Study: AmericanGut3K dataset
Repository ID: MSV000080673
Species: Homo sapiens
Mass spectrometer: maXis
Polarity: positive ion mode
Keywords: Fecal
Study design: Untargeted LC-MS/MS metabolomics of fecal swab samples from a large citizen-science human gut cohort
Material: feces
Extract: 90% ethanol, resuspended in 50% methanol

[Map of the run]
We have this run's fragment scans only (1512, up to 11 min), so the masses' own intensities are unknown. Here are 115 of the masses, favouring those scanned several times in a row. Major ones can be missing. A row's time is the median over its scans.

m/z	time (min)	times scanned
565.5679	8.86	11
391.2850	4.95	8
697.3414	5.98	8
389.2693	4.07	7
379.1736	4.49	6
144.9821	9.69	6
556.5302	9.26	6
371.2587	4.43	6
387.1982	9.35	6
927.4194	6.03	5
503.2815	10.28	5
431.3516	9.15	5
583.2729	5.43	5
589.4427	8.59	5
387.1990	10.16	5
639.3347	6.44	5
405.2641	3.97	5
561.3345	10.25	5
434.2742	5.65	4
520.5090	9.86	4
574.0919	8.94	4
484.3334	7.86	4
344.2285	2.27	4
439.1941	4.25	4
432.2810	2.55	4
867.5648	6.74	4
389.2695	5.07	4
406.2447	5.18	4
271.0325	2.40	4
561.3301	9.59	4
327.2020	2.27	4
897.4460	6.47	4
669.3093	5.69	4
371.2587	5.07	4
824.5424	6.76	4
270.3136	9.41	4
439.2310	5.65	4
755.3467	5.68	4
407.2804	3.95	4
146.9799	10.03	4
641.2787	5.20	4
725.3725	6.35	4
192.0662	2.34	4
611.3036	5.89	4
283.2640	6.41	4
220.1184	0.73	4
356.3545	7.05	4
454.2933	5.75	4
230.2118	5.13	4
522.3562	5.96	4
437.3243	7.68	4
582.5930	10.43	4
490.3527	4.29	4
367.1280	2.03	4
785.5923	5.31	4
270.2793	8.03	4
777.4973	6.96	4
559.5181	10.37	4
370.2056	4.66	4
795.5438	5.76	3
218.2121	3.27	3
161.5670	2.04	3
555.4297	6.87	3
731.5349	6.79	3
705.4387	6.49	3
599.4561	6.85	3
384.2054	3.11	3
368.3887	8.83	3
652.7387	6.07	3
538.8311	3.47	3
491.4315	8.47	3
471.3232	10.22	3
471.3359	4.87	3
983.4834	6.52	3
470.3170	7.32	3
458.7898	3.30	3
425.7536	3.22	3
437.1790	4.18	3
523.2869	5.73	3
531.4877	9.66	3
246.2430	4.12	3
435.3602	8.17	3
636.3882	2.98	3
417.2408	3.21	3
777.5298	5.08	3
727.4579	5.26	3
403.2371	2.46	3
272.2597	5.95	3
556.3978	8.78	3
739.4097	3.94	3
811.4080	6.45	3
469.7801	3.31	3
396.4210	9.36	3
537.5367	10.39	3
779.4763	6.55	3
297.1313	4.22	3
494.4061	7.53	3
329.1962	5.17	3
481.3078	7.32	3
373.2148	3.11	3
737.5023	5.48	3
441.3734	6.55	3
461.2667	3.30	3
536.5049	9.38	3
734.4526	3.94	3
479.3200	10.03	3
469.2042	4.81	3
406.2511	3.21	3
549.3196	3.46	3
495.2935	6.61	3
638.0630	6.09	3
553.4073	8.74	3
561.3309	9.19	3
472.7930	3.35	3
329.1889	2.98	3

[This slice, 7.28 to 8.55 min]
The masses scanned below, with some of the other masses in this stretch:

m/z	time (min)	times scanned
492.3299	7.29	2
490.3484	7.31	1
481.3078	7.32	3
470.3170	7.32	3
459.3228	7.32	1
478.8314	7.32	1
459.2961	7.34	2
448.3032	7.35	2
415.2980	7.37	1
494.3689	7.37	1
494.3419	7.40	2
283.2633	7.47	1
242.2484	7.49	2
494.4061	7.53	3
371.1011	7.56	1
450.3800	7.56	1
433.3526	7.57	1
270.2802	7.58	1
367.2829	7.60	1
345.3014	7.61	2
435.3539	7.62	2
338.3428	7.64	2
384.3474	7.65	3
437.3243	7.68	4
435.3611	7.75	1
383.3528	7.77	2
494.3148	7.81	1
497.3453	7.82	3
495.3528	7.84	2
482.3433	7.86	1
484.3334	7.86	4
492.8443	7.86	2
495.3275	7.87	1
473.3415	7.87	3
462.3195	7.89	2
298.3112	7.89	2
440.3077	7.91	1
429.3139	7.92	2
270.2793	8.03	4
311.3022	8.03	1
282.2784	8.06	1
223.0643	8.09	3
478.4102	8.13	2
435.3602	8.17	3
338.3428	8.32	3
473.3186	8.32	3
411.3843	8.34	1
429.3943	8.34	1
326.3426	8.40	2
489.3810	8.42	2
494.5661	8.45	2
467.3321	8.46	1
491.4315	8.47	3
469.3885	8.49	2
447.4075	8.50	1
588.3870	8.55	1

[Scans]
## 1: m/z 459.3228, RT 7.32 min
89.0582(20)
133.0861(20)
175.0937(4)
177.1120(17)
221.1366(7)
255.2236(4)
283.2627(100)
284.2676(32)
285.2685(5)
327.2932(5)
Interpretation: Ion formula probably C27H43N2O4+. A better scan would help confirm this. (p = 0.70)

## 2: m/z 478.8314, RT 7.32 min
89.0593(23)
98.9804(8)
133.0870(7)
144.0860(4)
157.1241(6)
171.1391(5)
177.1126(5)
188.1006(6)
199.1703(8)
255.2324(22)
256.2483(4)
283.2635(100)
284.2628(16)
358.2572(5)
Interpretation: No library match. No formula scored well. By mass alone: 171.1391 C10H19O2+, 133.0870 C6H13O3+, 89.0593 C4H9O2+. Often a marker: 89.0593 (polyethylene glycol unit); isomers are possible.

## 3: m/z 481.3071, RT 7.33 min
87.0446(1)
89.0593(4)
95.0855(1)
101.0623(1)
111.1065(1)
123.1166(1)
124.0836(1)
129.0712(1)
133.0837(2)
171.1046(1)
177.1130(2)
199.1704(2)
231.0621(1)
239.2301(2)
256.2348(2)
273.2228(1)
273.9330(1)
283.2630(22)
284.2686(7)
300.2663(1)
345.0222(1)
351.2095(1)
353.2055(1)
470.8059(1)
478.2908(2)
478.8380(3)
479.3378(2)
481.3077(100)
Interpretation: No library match. No formula scored well. By mass alone: 123.1166 C9H15+, 89.0593 C4H9O2+. Often a marker: 89.0593 (polyethylene glycol unit); isomers are possible.

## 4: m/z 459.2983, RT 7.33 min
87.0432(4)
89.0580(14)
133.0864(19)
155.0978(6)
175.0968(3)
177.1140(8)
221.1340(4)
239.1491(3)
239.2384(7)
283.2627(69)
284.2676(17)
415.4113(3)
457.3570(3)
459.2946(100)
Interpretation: Ion formula probably C24H43O8+. A better scan would help confirm this. (p = 0.74)

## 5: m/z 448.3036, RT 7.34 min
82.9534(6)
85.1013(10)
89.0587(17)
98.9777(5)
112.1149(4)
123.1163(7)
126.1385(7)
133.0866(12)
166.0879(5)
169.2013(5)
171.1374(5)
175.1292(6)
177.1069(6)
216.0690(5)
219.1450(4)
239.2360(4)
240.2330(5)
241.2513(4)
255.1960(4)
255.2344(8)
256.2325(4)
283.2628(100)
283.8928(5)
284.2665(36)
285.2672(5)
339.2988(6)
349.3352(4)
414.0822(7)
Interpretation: Ion formula probably C26H42NO5+. A better scan would help confirm this. (p = 0.85)

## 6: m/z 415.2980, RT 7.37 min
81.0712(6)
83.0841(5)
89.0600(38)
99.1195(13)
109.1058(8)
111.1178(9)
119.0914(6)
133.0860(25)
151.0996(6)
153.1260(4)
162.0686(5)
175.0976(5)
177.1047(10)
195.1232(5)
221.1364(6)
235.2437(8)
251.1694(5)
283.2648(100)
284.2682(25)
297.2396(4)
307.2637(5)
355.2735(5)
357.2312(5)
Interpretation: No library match. No formula scored well. By mass alone: 111.1178 C8H15+, 89.0600 C4H9O2+. Often a marker: 89.0600 (polyethylene glycol unit); isomers are possible.

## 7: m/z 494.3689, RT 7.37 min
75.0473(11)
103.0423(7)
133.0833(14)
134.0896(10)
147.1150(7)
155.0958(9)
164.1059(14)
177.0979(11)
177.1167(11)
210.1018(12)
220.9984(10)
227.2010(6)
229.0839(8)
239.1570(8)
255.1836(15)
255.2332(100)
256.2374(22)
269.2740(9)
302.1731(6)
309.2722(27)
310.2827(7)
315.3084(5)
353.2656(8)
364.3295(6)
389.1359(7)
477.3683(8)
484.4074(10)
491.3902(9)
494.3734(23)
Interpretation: Ion formula probably C29H52NO3S+. A better scan would help confirm this.

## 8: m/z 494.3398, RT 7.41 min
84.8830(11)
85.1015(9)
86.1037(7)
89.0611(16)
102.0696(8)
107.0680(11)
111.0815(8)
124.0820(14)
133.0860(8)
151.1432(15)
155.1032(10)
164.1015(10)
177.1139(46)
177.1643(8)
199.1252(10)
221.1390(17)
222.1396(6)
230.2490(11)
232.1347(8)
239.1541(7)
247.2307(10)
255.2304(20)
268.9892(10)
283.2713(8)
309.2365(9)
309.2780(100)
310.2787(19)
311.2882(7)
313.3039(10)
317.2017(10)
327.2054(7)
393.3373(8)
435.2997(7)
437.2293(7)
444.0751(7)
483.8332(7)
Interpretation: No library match. No formula scored well. By mass alone: 111.0815 C7H11O+, 85.1015 C6H13+.

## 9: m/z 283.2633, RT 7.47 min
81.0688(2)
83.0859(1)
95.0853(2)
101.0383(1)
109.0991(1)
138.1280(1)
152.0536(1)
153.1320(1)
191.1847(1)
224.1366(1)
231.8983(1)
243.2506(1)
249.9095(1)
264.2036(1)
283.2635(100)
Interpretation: Ion formula probably C18H35O2+.

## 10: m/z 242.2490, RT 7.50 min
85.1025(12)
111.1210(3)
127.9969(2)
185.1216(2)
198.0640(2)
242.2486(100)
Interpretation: Composition C15H32NO+; not identified further. A better scan would help confirm this.

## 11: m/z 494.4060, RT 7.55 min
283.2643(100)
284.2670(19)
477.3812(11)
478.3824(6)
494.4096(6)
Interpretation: Composition C26H56NO7+; not identified further. Much of the strong signal is not assigned to this ion.

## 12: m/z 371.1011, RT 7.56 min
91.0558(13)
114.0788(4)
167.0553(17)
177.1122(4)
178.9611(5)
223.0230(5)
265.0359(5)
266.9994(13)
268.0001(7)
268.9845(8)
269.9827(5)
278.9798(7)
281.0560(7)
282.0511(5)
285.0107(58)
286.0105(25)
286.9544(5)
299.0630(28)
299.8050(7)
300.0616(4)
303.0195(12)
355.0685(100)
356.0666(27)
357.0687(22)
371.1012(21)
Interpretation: Reads as siloxane background ion. (p = 0.95)

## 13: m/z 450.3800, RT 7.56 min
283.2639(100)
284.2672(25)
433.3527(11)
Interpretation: Composition C24H52NO6+; not identified further. Much of the strong signal is not assigned to this ion.

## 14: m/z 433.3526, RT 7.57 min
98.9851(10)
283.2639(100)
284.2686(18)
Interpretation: Likely 2-[2-[2-(2-hydroxyethoxy)ethoxy]ethoxy]ethyl hexadecanoate, CCCCCCCCCCCCCCCC(=O)OCCOCCOCCOCCO or a close isomer (C24H48O6, [M+H]+). (p = 0.80) Class: Fatty Acyls.

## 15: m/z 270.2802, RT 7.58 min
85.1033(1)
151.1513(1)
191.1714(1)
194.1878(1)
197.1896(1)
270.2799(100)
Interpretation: Ion formula probably C17H36NO+.

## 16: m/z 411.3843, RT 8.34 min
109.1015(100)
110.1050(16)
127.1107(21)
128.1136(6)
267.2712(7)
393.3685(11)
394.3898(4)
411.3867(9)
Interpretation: Composition C26H51O3+; not identified further. A better scan would help confirm this. (p = 0.93)

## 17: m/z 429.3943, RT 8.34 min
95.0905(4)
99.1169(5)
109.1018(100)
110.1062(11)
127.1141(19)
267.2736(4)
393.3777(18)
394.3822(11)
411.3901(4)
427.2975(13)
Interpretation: Composition C26H53O4+; not identified further. A better scan would help confirm this. (p = 0.91)

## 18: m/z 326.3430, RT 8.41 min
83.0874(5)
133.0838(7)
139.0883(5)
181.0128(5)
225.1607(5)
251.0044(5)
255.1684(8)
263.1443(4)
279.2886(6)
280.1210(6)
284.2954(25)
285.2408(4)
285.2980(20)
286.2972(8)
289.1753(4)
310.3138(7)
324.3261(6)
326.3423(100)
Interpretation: Composition C21H44NO+; not identified further. A better scan would help confirm this.

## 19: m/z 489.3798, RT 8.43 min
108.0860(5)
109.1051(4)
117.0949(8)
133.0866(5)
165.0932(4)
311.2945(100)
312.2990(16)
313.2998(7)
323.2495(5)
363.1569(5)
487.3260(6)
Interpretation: Ion formula probably C27H53O7+. (p = 0.71).
Possible structures for C27H52O7 [M+H]+ (probability): CCCCCCCCCCCCCCCCCC(=O)OCCOCCOCCOCCC(=O)O, p=0.10 | CCCCCCCCCCCCCCCCCC(=O)OCCOCCOCCOCC(=O)OC, p=0.10 | bhos#38, CC1OC(OCCCCCCCCCCCCCCCCCCC(O)CC(=O)O)C(O)CC1O, p=0.04 | not listed, p=0.76

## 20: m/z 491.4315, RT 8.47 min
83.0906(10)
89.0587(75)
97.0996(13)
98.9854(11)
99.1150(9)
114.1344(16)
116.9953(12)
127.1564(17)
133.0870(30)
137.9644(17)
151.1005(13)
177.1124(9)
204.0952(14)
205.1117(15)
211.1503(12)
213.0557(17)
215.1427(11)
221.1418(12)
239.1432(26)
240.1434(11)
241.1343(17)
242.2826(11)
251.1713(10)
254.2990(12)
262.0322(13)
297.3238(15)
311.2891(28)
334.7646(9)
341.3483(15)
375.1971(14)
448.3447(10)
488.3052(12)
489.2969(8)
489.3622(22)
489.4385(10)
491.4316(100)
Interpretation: Ion formula probably C28H59O6+. A better scan would help confirm this.

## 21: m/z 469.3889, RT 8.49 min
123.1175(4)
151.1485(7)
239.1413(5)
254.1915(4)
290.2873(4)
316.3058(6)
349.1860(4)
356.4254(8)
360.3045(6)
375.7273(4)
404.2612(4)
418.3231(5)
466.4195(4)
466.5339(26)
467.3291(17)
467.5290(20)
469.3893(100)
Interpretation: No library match. No formula scored well. By mass alone: 151.1485 C11H19+, 123.1175 C9H15+.

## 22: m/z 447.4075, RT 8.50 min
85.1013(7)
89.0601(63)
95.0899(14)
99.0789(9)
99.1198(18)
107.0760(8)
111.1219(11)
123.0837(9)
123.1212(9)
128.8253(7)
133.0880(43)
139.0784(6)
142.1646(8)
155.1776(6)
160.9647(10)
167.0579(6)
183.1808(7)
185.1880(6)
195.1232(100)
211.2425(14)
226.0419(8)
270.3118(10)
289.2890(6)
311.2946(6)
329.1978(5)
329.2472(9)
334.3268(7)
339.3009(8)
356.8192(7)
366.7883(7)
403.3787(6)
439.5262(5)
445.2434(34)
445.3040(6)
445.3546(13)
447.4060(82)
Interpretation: [M+H]+ of C26H54O5; a weak lead is 2-[2-[2-(2-octadecoxyethoxy)ethoxy]ethoxy]ethanol, CCCCCCCCCCCCCCCCCCOCCOCCOCCOCCO or something close to it. A better scan would help confirm this. (p = 0.52)

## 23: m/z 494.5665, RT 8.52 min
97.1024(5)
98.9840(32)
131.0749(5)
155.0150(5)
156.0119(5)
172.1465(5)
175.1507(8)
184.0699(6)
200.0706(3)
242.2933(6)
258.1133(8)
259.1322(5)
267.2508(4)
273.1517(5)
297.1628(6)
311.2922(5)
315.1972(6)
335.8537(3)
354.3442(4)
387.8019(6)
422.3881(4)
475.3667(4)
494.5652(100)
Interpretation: Ion formula probably C34H72N+. A better scan would help confirm this.

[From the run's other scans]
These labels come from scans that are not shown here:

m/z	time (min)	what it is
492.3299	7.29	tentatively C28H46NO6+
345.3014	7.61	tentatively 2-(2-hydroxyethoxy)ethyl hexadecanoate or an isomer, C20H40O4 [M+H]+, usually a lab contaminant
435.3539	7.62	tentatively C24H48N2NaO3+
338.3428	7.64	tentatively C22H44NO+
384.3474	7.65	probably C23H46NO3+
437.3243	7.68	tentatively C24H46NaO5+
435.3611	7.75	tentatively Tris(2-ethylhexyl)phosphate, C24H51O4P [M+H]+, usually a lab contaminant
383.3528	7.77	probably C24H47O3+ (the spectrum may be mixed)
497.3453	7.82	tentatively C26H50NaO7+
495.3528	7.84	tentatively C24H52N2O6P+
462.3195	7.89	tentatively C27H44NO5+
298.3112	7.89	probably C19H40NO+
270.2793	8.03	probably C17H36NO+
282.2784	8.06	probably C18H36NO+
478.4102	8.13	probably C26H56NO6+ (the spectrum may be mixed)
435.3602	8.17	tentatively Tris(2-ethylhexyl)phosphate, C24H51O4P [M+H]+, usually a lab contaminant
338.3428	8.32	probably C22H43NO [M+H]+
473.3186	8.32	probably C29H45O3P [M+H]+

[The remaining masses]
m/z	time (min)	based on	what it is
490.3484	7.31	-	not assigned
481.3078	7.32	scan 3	not assigned
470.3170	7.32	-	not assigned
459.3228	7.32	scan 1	tentatively C27H43N2O4+
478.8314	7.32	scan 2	not assigned
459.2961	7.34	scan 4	tentatively C24H43O8+
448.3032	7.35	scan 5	tentatively C26H42NO5+
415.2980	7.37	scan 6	not assigned
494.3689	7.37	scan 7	tentatively C29H52NO3S+
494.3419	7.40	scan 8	not assigned
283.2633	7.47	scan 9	tentatively C18H35O2+
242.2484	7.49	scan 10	probably C15H32NO+
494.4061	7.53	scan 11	probably C26H56NO7+ (the spectrum may be mixed)
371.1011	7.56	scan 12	probably a siloxane background ion
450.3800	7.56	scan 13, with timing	probably [M+NH4]+ of the molecule that gives 433.3526 (C24H48O6), usually a lab contaminant
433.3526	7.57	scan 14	likely 2-[2-[2-(2-hydroxyethoxy)ethoxy]ethoxy]ethyl hexadecanoate or an isomer, C24H48O6 [M+H]+, usually a lab contaminant
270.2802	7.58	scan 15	tentatively C17H36NO+
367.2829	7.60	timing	probably [M+Na]+ of the molecule that gives 345.3014 (tentatively 2-(2-hydroxyethoxy)ethyl hexadecanoate or an isomer), usually a lab contaminant
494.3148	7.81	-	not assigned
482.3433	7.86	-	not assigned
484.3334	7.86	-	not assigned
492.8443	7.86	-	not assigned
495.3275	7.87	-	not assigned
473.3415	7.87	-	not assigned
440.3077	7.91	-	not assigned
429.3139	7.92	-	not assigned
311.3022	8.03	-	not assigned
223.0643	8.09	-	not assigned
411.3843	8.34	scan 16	probably C26H51O3+
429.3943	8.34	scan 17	probably C26H53O4+
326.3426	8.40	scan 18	probably C21H44NO+
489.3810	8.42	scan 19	tentatively C27H53O7+
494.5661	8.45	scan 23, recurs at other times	tentatively C34H72N+ (perhaps background, or a peak's tail)
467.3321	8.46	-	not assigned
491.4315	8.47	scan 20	tentatively C28H59O6+
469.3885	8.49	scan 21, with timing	probably [M+Na]+ of the molecule that gives 447.4075 (C26H54O5), usually a lab contaminant
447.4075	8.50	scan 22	tentatively 2-[2-[2-(2-octadecoxyethoxy)ethoxy]ethoxy]ethanol or an isomer, C26H54O5 [M+H]+, usually a lab contaminant
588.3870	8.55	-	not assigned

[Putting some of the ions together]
- At 7.57 min, 2 masses probably come from one molecule, likely 2-[2-[2-(2-hydroxyethoxy)ethoxy]ethoxy]ethyl hexadecanoate or an isomer (C24H48O6), usually a lab contaminant: 433.3526 [M+H]+ and 450.3800 [M+NH4]+.
- At 7.61 min, 2 masses probably come from one molecule, tentatively 2-(2-hydroxyethoxy)ethyl hexadecanoate or an isomer (C20H40O4), usually a lab contaminant: 345.3014 [M+H]+ and 367.2829 [M+Na]+.
- At 8.50 min, 2 masses probably come from one molecule, tentatively 2-[2-[2-(2-octadecoxyethoxy)ethoxy]ethoxy]ethanol or an isomer (C26H54O5), usually a lab contaminant: 447.4075 [M+H]+ and 469.3885 [M+Na]+.